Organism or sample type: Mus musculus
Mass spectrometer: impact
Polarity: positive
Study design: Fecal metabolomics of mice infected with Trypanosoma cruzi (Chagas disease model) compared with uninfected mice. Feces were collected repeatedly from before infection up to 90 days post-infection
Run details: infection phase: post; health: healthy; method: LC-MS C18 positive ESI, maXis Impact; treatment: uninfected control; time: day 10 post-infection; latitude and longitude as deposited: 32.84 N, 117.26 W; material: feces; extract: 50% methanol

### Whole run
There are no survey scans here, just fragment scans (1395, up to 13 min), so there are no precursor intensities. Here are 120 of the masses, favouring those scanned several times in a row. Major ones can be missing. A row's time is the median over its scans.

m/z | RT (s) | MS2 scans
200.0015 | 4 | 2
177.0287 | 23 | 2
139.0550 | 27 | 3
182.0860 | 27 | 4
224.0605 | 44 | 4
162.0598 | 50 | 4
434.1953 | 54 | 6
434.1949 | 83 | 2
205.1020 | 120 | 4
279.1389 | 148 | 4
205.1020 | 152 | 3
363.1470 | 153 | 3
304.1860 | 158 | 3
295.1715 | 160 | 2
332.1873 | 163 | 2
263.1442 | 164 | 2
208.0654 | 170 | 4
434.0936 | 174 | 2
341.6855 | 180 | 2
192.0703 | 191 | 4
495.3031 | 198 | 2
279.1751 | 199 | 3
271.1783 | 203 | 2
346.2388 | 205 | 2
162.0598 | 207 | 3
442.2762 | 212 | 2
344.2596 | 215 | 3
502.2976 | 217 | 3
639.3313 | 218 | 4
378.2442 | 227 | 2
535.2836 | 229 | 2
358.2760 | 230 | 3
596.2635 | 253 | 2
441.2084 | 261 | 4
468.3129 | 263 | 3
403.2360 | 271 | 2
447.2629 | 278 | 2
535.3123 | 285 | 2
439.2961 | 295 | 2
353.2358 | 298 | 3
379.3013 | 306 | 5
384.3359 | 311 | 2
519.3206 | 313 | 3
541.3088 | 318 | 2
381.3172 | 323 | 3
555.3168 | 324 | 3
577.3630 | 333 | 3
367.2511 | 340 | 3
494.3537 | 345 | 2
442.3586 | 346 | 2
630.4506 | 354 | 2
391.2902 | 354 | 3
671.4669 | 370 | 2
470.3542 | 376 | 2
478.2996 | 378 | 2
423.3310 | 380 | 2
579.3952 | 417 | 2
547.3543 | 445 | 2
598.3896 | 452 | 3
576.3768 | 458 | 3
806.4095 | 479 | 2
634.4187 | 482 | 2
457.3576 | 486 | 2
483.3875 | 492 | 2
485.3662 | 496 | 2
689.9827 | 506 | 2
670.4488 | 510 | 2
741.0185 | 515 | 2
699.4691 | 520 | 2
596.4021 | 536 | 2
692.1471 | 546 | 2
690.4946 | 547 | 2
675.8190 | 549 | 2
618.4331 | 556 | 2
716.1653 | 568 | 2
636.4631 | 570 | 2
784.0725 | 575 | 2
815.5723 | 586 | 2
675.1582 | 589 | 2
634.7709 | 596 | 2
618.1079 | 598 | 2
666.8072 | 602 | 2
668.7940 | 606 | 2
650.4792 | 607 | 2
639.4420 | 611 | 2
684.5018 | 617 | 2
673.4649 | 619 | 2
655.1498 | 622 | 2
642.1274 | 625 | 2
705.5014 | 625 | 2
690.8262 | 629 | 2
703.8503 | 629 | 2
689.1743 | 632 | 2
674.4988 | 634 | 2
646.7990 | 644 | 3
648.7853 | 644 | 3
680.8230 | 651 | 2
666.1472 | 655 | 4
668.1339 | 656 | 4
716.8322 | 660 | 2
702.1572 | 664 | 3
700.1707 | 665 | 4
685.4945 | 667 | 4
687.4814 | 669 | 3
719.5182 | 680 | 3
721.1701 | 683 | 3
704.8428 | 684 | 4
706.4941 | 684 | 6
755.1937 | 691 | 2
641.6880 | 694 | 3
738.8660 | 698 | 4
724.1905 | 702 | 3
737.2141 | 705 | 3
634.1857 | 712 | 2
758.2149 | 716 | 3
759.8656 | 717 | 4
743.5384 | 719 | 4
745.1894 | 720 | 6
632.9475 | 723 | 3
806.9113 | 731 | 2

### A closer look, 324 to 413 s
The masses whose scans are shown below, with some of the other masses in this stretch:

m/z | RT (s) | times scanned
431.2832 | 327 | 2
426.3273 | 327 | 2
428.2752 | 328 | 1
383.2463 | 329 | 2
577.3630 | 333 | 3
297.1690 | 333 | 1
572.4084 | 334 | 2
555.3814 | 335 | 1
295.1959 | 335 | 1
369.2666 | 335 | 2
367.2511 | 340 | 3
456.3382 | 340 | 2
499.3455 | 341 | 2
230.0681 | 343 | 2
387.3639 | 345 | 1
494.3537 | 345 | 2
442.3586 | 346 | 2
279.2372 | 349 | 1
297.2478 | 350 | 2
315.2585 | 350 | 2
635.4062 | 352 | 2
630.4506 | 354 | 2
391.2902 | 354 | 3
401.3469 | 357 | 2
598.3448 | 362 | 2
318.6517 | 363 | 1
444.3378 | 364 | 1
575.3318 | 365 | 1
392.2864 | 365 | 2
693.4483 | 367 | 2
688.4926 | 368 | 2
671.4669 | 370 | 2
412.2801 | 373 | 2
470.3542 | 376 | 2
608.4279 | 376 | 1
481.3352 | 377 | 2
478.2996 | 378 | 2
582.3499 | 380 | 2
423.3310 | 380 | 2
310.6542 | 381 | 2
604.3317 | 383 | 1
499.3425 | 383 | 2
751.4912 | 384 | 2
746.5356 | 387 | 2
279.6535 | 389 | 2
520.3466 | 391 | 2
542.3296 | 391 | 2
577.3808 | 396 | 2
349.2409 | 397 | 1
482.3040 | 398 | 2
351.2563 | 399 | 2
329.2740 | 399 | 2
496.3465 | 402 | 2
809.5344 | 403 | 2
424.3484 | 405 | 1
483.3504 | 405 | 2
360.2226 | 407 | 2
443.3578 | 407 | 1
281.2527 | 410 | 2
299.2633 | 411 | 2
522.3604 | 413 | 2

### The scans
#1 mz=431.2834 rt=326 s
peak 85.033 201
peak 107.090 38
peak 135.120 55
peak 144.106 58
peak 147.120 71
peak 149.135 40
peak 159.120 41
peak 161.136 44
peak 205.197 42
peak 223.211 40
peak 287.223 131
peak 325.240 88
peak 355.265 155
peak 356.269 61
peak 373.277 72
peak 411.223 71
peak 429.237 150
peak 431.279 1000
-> Tentative composition C24H40NaO5+. A better scan would help confirm this.

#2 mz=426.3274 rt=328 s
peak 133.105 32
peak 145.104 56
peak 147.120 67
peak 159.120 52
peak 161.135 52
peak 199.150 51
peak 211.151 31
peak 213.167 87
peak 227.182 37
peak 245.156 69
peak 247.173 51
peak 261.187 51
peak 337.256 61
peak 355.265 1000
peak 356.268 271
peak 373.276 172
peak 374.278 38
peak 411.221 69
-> [M+NH4]+ of C24H40O5; a weak lead is cholic acid, CC(CCC(=O)O)C1CCC2C3C(O)CC4CC(O)CCC4(C)C3CC(O)C12C or something close to it. A better scan would help confirm this. (p = 0.58).
Peak formulas, by exact mass:
  199.150: C15H19+
  337.256: C24H33O+
  355.265: C24H35O2+
  373.276: C24H37O3+ loss of 2 H2O + NH3
Candidates for C24H40O5 [M+NH4]+, with the chance of each:
  cholic acid, CC(CCC(=O)O)C1CCC2C3C(O)CC4CC(O)CCC4(C)C3CC(O)C12C 0.08
  1,3,12-Trihydroxycholan-24-oic acid, CC(CCC(=O)O)C1CCC2C3CCC4CC(O)CC(O)C4(C)C3CC(O)C12C 0.04
  CC(CCC(=O)O)C1CC(O)C2C3CCC4CC(O)CCC4(C)C3C(O)CC12C 0.03
  not listed 0.85

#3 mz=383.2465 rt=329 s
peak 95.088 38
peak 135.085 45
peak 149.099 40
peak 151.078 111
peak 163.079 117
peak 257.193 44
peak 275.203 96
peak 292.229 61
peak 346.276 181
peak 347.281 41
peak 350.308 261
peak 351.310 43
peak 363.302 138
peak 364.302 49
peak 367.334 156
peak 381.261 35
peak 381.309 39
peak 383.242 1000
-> Formula: undetermined. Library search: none.

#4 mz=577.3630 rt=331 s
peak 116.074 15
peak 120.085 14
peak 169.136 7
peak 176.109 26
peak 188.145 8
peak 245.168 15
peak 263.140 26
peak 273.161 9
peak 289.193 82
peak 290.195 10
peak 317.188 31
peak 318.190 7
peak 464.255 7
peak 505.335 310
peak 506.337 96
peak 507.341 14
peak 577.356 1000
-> Likely formula C27H54O11 ([M+Na]+, ion C27H54NaO11+). Another ion of the same compound would help confirm this. (p = 0.71).
Peak formulas, by exact mass:
  505.335: C24H50NaO9+ loss of C3H4O2
  577.356: precursor

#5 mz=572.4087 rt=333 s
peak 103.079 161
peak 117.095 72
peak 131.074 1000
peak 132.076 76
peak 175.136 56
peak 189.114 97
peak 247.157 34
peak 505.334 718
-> Appears at about the same time as scan 4, and together they fit one molecule, C27H54O11, as [M+Na]+ there and [M+NH4]+ here. The ion is then C27H58NO11+.
Peak formulas, by exact mass:
  189.114: C9H17O4+

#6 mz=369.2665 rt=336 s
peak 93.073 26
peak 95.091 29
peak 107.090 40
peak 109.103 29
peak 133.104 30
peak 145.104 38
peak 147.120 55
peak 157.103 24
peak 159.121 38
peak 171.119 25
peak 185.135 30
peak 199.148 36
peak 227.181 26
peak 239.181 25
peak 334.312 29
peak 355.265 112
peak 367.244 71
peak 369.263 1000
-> Tentative composition C21H37O5+. A better scan would help confirm this.

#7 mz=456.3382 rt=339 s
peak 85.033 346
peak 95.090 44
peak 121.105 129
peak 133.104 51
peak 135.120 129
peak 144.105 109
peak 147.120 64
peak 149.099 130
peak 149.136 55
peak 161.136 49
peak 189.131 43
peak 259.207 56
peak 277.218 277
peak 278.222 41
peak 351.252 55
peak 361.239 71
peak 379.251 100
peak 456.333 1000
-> Tentative composition C25H46NO6+.

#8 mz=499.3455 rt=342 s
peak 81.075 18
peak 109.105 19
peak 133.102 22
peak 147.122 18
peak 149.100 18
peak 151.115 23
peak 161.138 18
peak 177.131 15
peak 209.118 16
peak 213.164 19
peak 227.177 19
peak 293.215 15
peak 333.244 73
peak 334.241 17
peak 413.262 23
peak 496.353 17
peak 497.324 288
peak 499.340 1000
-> Tentative composition C29H48NaO5+. A better scan would help confirm this.

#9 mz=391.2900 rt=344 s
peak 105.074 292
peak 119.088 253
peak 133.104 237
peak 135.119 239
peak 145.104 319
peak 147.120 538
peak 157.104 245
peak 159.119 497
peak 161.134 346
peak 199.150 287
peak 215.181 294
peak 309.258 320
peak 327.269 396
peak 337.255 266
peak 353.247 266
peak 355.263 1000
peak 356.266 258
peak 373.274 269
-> Tentative composition C24H39O4+. A better scan would help confirm this. (p = 0.58).
Peak formulas, by exact mass:
  135.119: C10H15+
  145.104: C11H13+
  159.119: C12H15+
  161.134: C12H17+
  199.150: C15H19+ loss of C9H20O4
  215.181: C16H23+ loss of C8H16O4
  309.258: C23H33+
  327.269: C23H35O+ loss of CH2O2 + H2O
  337.255: C24H33O+ loss of 3 H2O
  355.263: C24H35O2+ loss of 2 H2O
  373.274: C24H37O3+ loss of H2O

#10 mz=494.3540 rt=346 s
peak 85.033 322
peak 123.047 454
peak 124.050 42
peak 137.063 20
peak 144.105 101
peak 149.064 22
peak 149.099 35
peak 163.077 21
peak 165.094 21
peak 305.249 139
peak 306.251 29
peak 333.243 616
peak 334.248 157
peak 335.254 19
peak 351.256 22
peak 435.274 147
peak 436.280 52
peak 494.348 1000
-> Tentative composition C28H48NO6+. A better scan would help confirm this.

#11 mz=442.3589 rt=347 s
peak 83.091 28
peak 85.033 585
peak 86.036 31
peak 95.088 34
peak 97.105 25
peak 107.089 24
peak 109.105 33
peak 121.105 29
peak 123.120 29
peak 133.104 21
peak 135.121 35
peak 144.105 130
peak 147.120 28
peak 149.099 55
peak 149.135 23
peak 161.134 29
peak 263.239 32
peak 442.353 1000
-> Tentative composition C25H48NO5+. A better scan would help confirm this.

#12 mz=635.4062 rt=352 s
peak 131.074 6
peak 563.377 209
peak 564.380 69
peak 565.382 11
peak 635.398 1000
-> Likely formula C30H60O12 ([M+Na]+, ion C30H60NaO12+). Another ion of the same compound would help confirm this. (p = 0.83)

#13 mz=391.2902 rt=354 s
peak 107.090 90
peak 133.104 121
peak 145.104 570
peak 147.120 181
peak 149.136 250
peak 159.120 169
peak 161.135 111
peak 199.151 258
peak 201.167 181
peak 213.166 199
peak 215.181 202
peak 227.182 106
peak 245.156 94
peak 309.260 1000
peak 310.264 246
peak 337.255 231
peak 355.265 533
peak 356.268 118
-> Tentatively 12-Ketolithocholic acid, CC(CCC(=O)O)C1CCC2C3CCC4CC(O)CCC4(C)C3CC(=O)C12C (C24H38O4, [M+H]+). (p = 0.56). Class: Steroids and steroid derivatives.
Peak formulas, by exact mass:
  199.151: C15H19+ loss of C9H20O4
  201.167: C15H21+ loss of C9H18O4
  213.166: C16H21+ loss of C8H18O4
  215.181: C16H23+ loss of C8H16O4
  227.182: C17H23+ loss of C7H16O4
  245.156: C16H21O2+ loss of C8H18O2
  309.260: C23H33+
  337.255: C24H33O+ loss of 3 H2O
  355.265: C24H35O2+ loss of 2 H2O
Candidates for C24H38O4 [M+H]+, with the chance of each:
  12-Ketolithocholic acid, CC(CCC(=O)O)C1CCC2C3CCC4CC(O)CCC4(C)C3CC(=O)C12C 0.56
  CC(CC(O)C(=O)O)C1CCC2C3CCC4CCCCC4(C)C3CC(=O)C12C 0.05
  7beta-Hydroxy-12-oxo-5beta-cholan-24-oic Acid, CC(CCC(=O)O)C1CCC2C3C(O)CC4CCCCC4(C)C3CC(=O)C12C 0.04
  not listed 0.35

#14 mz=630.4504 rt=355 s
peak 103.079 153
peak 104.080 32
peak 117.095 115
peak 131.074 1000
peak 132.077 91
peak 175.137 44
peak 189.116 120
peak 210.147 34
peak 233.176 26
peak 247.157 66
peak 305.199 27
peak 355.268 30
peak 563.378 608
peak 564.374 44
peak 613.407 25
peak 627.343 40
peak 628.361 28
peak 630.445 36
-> Elutes with scan 12, and together they fit one molecule, C30H60O12, as [M+Na]+ there and [M+NH4]+ here. That would make the ion C30H64NO12+.
Peak formulas, by exact mass:
  247.157: C12H23O5+
  563.378: C29H55O10+
  564.374: C28H54NO10+
  630.445: precursor

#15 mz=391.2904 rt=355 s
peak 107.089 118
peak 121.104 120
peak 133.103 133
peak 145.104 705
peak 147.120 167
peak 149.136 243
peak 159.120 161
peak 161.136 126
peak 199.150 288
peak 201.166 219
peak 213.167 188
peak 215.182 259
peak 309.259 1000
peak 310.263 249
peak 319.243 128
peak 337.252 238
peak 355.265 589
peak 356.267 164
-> Tentatively 12-Ketolithocholic acid, CC(CCC(=O)O)C1CCC2C3CCC4CC(O)CCC4(C)C3CC(=O)C12C (C24H38O4, [M+H]+). (p = 0.56). Class: Steroids and steroid derivatives.
Peak formulas, by exact mass:
  133.103: C10H13+
  199.150: C15H19+ loss of C9H20O4
  201.166: C15H21+ loss of C9H18O4
  213.167: C16H21+ loss of C8H18O4
  215.182: C16H23+ loss of C8H16O4
  309.259: C23H33+
  319.243: C24H31+
  337.252: C24H33O+ loss of 3 H2O
  355.265: C24H35O2+ loss of 2 H2O
Candidates for C24H38O4 [M+H]+, with the chance of each:
  12-Ketolithocholic acid, CC(CCC(=O)O)C1CCC2C3CCC4CC(O)CCC4(C)C3CC(=O)C12C 0.56
  CC(CC(O)C(=O)O)C1CCC2C3CCC4CCCCC4(C)C3CC(=O)C12C 0.05
  7beta-Hydroxy-12-oxo-5beta-cholan-24-oic Acid, CC(CCC(=O)O)C1CCC2C3C(O)CC4CCCCC4(C)C3CC(=O)C12C 0.04
  not listed 0.35

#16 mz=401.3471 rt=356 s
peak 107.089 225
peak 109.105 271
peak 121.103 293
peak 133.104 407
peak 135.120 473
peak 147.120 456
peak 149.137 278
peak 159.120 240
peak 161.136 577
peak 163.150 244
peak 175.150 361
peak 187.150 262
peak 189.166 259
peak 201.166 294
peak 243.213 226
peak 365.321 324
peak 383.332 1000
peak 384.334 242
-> Ion formula C27H45O2+; adduct and structure open. Much of the strong signal is not assigned to this ion.

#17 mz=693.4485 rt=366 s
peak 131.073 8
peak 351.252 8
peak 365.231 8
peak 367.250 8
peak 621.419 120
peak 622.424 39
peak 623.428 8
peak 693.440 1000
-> Tentative composition C33H66NaO13+. Another ion of the same compound would help confirm this. (p = 0.70)

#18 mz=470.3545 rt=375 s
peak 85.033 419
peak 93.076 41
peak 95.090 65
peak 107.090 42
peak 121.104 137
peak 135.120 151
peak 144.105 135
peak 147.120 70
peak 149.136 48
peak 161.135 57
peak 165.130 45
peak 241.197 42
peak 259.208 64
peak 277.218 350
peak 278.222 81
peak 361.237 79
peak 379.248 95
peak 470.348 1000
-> Formula: undetermined. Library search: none.

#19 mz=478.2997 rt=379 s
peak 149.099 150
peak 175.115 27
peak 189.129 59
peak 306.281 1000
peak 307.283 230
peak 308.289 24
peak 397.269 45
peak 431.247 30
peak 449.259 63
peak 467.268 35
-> Tentatively the lipid LPE 18:2 (C23H44NO7P, [M+H]+). A better scan would help confirm this. (p = 0.63).
Peak formulas, by exact mass:
  189.129: C13H17O+
  306.281: C20H36NO+ loss of C3H9O6P

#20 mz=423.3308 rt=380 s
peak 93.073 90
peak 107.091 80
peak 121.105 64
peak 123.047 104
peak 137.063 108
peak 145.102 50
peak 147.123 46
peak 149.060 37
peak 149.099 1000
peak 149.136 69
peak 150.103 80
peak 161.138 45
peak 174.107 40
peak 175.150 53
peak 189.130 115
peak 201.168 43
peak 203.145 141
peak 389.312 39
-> Formula candidates: C26H47O2S+, score 0.72. The first would be C26H46O2S as [M+H]+. Under C26H47O2S+: assigned ions: 203.145 C14H19O+, 201.168 C12H25S+, 189.130 C10H21OS+, 161.138 C9H21S+, 149.099 C7H17OS+, 145.102 C11H13+, 137.063 C5H13O2S+, 123.047 C4H11O2S+. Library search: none.

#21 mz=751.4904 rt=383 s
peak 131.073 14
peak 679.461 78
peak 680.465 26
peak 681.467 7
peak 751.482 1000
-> Tentative composition C36H72NaO14+. Another ion of the same compound would help confirm this. (p = 0.74)

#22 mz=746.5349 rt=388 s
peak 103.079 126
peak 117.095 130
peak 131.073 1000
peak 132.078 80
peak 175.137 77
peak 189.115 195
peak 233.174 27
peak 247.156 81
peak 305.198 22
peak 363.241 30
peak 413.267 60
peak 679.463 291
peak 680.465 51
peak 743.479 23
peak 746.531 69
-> Tentative composition C36H76NO14+. (p = 0.65). Class: Organooxygen compounds.
Peak formulas, by exact mass:
  189.115: C9H17O4+
  247.156: C12H23O5+
  679.463: C35H67O12+
  746.531: precursor

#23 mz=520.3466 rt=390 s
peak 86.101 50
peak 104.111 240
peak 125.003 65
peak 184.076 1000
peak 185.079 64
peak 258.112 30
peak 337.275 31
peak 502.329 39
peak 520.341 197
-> Likely formula C26H50NO7P ([M+H]+, ion C26H51NO7P+). (p = 0.98) Class: Glycerophospholipids.

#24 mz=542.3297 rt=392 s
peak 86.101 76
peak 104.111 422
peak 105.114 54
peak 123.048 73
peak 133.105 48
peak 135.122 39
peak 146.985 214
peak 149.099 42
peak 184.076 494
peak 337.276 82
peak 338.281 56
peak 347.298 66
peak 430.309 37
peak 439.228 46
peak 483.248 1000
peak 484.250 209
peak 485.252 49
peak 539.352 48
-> Appears at about the same time as scan 23, and together they fit one molecule, C26H50NO7P, as [M+H]+ there and [M+Na]+ here. So this ion is probably C26H50NNaO7P+.
Peak formulas, by exact mass:
  146.985: C4H4O4P+
  184.076: C12H10NO+
  347.298: C23H39O2+
  483.248: C23H41NaO7P+ loss of C3H9N

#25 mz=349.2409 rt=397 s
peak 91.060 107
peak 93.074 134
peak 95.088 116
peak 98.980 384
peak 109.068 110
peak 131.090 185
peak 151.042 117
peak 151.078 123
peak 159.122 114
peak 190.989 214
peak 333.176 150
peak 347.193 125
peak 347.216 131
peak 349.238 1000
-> Tentative composition C21H33O4+. A better scan would help confirm this. Much of the strong signal is not assigned to this ion.

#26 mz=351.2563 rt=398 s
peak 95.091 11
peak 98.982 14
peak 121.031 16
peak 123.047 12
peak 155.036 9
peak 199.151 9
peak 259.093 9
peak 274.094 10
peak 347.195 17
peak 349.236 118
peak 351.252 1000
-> Formula candidates: C21H35O4+, score 0.18. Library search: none.

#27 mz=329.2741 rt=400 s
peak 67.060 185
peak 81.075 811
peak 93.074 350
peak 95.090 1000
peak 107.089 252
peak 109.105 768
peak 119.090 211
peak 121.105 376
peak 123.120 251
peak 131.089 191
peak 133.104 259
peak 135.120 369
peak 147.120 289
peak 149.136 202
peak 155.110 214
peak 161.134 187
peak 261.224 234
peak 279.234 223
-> Formula: undetermined. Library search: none.

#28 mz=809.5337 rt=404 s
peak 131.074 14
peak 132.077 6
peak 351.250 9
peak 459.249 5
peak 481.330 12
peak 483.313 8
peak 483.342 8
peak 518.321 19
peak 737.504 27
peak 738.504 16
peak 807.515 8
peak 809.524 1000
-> Tentative composition C39H78NaO15+. Another ion of the same compound would help confirm this.

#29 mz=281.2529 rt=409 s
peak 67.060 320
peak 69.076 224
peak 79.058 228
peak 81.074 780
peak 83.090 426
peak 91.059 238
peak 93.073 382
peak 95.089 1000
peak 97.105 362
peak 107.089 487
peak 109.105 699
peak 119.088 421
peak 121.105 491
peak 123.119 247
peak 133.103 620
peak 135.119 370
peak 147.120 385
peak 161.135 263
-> Formula: undetermined. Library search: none.

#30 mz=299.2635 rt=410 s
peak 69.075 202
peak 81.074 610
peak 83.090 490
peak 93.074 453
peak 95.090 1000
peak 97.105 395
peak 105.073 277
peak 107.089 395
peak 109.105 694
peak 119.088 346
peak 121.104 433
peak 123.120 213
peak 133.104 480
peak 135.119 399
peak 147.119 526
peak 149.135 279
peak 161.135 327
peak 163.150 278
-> Formula: undetermined. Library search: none.

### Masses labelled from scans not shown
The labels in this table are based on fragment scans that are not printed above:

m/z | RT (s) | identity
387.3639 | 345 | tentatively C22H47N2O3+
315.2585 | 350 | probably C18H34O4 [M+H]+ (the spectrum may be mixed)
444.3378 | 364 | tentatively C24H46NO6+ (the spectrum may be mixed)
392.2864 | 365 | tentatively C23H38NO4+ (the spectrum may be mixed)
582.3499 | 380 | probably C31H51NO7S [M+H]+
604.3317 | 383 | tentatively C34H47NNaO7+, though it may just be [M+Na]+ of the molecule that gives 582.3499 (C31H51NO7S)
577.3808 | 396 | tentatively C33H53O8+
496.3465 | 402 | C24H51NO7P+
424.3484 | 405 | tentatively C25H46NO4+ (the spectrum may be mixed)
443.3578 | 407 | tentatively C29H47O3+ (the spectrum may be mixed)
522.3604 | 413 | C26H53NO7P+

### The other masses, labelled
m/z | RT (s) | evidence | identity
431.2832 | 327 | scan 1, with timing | probably [M+Na]+ of the molecule that gives 426.3273 (tentatively cholic acid or an isomer)
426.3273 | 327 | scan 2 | tentatively cholic acid or an isomer, C24H40O5 [M+NH4]+
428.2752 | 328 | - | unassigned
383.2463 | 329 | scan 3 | unassigned
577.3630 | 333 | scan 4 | probably C27H54O11 [M+Na]+
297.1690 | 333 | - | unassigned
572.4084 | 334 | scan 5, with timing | probably [M+NH4]+ of the molecule that gives 577.3630 (C27H54O11)
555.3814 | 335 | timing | probably [M+H]+ of the molecule that gives 577.3630 (C27H54O11)
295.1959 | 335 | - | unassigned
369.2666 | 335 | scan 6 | tentatively C21H37O5+
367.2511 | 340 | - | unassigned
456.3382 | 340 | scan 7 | tentatively C25H46NO6+
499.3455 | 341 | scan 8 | tentatively C29H48NaO5+
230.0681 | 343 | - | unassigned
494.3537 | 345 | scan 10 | tentatively C28H48NO6+
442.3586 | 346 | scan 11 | tentatively C25H48NO5+
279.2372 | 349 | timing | probably [M+H-2H2O]+ of the molecule that gives 315.2585 (C18H34O4)
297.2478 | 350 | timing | probably [M+H-H2O]+ of the molecule that gives 315.2585 (C18H34O4)
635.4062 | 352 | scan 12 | probably C30H60O12 [M+Na]+
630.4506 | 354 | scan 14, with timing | probably [M+NH4]+ of the molecule that gives 635.4062 (C30H60O12)
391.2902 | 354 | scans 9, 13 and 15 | tentatively 12-Ketolithocholic acid, C24H38O4 [M+H]+
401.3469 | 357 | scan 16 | probably C27H45O2+ (the spectrum may be mixed)
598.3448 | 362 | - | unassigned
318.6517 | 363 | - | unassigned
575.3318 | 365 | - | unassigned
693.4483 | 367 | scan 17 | tentatively C33H66NaO13+
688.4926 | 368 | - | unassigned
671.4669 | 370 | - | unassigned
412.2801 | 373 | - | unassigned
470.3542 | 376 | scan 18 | unassigned
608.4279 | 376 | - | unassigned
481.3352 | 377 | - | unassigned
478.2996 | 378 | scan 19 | tentatively LPE 18:2, C23H44NO7P [M+H]+
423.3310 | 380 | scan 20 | unassigned
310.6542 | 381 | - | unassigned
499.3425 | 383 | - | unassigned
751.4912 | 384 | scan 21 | tentatively C36H72NaO14+
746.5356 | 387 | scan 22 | tentatively C36H76NO14+
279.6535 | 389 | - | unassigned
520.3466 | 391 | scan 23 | probably C26H50NO7P [M+H]+
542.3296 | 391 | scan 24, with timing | probably [M+Na]+ of the molecule that gives 520.3466 (C26H50NO7P)
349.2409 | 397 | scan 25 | tentatively C21H33O4+ (the spectrum may be mixed)
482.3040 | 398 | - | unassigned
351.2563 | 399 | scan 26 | unassigned
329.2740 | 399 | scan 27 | unassigned
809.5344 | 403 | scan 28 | tentatively C39H78NaO15+
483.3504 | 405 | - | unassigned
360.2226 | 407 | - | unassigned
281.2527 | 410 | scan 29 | unassigned
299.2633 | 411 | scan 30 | unassigned

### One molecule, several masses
- At 327 s, 2 masses probably come from one molecule, tentatively cholic acid or an isomer (C24H40O5): 426.3273 [M+NH4]+ and 431.2832 [M+Na]+.
- At 333 s, 3 masses probably come from one molecule, C27H54O11: 577.3630 [M+Na]+, 555.3814 [M+H]+ and 572.4084 [M+NH4]+.
- At 350 s, 3 masses probably come from one molecule, C18H34O4: 315.2585 [M+H]+, 297.2478 [M+H-H2O]+ and 279.2372 [M+H-2H2O]+.
- At 352 s, 2 masses probably come from one molecule, C30H60O12: 635.4062 [M+Na]+ and 630.4506 [M+NH4]+.
- At 391 s, 2 masses probably come from one molecule, C26H50NO7P: 520.3466 [M+H]+ and 542.3296 [M+Na]+.